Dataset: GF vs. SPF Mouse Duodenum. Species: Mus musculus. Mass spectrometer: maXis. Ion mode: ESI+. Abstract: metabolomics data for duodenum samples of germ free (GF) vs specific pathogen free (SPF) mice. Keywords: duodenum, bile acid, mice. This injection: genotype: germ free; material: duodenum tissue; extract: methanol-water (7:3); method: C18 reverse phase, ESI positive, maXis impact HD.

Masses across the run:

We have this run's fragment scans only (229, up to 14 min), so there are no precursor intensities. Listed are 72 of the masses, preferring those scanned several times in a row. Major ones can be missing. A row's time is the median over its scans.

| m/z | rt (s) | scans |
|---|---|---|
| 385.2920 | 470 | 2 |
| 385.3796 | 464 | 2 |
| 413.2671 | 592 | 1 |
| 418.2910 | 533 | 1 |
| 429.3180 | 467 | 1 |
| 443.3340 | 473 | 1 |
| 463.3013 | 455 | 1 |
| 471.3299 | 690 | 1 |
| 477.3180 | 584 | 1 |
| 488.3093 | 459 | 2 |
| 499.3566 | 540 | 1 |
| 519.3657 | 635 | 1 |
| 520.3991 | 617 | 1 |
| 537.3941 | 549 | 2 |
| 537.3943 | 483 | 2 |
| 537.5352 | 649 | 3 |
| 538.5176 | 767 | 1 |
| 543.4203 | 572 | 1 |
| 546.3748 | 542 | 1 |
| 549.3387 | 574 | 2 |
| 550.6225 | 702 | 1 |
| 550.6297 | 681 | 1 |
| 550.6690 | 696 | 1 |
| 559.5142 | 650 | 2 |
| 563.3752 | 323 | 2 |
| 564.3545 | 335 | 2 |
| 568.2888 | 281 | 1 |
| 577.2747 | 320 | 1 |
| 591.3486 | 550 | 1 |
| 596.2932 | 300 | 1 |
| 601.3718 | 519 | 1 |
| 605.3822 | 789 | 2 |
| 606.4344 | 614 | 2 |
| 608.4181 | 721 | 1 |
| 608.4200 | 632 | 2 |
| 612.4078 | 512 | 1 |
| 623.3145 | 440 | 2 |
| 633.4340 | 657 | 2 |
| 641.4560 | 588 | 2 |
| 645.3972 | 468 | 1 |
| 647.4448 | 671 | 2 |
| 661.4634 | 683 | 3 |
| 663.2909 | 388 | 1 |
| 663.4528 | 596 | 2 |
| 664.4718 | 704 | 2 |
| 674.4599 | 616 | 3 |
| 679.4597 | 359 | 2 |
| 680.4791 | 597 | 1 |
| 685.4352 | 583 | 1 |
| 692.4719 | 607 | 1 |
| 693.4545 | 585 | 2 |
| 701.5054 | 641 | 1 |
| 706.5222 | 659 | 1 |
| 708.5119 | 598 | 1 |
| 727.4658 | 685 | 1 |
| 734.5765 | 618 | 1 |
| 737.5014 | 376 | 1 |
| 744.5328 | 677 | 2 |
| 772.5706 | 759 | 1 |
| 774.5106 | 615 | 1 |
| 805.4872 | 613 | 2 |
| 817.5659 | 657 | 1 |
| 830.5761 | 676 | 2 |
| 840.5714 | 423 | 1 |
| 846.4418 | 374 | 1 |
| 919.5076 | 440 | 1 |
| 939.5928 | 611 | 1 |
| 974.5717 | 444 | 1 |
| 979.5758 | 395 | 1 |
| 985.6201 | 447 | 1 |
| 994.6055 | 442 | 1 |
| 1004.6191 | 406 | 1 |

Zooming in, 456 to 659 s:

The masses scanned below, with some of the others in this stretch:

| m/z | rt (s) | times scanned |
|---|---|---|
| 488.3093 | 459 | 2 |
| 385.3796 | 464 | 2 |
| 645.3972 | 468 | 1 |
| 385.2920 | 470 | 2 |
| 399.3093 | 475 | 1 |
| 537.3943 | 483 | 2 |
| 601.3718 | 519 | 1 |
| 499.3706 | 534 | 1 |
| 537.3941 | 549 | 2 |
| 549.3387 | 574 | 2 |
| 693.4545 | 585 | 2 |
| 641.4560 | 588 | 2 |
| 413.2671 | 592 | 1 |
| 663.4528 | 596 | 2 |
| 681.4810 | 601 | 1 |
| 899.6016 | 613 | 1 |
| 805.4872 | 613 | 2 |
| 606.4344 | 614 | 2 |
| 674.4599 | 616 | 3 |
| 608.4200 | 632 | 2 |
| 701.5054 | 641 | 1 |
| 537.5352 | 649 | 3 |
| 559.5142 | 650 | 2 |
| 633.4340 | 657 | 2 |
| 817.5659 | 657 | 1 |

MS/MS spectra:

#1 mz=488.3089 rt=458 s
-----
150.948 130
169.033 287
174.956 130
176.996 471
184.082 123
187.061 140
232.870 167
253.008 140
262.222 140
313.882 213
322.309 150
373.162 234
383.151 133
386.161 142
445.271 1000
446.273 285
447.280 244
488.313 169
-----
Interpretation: Composition C23H48NNaO6P+; not identified further. A better scan would help confirm this.

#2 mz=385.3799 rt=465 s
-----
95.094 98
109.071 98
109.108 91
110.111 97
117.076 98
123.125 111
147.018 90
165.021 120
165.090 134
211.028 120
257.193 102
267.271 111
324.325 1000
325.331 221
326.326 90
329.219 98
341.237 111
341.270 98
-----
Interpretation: Best ion formula, uncertain: C23H49N2O2+. A better scan would help confirm this.

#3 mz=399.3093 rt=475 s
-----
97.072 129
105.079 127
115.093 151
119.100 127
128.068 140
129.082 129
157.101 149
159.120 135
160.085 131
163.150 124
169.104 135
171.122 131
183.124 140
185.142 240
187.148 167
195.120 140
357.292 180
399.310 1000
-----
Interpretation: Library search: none. No confident formula. Fragments with one fitting formula: 157.101 C12H13+.

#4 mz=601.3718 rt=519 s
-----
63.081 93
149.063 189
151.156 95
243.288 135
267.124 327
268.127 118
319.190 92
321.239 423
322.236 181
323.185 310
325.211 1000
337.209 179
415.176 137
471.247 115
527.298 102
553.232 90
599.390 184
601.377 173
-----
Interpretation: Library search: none. No confident formula.

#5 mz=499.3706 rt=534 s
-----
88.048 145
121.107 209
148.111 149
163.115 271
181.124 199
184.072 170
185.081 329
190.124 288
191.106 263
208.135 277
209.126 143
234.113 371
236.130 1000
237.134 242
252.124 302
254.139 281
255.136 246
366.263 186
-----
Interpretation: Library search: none. No confident formula. Fragments with one fitting formula: 148.111 C10H14N+.

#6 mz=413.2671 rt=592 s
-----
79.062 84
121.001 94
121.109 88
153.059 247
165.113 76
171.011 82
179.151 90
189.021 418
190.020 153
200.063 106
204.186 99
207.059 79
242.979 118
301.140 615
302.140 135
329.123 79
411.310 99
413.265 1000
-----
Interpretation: Best ion formula, uncertain: C24H38NaO4+.

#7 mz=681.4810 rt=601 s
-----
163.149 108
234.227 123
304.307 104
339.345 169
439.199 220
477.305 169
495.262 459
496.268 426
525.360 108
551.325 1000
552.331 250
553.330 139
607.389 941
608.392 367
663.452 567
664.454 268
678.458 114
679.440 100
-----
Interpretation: Best ion formula, uncertain: C42H67NO4P+. What was isolated is the M+1 isotope of that ion.

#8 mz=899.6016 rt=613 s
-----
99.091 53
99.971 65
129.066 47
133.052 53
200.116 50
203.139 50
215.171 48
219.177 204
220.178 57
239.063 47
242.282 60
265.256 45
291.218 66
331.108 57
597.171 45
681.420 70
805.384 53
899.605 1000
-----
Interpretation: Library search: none. No confident formula. Fragments with one fitting formula: 129.066 C5H9N2O2+, 99.091 C5H11N2+.

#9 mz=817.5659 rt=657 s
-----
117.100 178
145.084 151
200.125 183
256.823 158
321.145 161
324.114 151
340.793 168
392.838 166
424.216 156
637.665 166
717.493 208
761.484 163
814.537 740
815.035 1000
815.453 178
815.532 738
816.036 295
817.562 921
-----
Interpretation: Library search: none. No confident formula.

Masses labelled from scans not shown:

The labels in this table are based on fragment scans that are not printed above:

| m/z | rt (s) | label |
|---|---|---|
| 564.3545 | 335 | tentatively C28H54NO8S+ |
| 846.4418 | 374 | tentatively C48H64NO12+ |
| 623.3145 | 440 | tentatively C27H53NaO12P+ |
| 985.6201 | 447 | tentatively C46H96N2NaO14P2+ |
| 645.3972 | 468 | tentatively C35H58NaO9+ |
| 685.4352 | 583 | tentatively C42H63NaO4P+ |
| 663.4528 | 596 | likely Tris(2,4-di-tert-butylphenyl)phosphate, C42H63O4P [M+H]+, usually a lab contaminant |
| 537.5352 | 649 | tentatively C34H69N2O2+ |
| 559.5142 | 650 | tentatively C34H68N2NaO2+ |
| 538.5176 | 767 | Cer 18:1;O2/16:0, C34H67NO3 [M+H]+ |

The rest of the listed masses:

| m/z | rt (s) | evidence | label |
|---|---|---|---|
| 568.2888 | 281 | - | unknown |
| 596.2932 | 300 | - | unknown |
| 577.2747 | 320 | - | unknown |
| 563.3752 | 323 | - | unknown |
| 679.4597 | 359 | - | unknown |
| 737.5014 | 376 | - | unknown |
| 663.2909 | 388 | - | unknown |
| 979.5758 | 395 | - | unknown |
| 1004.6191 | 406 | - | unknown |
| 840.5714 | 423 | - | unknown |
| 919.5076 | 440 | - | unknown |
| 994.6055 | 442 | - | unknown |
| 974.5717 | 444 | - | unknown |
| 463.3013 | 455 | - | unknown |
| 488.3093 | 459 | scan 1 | probably C23H48NNaO6P+ |
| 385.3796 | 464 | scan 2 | tentatively C23H49N2O2+ |
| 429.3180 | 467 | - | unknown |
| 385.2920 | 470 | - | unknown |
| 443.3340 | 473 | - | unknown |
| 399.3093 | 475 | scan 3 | unknown |
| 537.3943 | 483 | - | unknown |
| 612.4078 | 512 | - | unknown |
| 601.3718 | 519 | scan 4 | unknown |
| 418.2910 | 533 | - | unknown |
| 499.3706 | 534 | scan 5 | unknown |
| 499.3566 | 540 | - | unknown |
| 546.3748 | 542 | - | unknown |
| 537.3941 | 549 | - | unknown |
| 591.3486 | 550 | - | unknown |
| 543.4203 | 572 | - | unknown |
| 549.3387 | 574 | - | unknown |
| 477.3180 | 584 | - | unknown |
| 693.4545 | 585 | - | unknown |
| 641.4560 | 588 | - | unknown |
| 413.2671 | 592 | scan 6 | tentatively C24H38NaO4+ |
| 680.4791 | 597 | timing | probably [M+NH4]+ of the molecule that gives 663.4528 (likely Tris(2,4-di-tert-butylphenyl)phosphate), usually a lab contaminant |
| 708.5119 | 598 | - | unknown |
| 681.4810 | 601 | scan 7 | perhaps an isotope peak of C42H67NO4P+ |
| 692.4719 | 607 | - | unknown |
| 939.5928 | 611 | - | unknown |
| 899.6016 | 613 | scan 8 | unknown |
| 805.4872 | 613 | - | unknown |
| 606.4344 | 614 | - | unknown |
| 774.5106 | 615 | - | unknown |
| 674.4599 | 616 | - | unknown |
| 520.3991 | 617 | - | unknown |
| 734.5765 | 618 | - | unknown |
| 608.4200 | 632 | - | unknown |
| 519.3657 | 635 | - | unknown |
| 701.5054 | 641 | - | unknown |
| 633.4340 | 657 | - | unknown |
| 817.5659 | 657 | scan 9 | unknown |
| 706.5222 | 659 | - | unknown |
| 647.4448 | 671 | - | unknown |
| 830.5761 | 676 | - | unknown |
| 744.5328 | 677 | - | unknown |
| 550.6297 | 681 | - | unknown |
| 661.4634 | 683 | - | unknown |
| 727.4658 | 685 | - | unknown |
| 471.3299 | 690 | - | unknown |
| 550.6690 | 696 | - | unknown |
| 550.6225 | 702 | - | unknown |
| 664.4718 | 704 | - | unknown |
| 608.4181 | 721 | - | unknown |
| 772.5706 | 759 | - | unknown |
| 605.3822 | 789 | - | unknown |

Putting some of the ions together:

- At 596 s, 2 masses probably come from one molecule, likely Tris(2,4-di-tert-butylphenyl)phosphate (C42H63O4P), usually a lab contaminant: 663.4528 [M+H]+ and 680.4791 [M+NH4]+.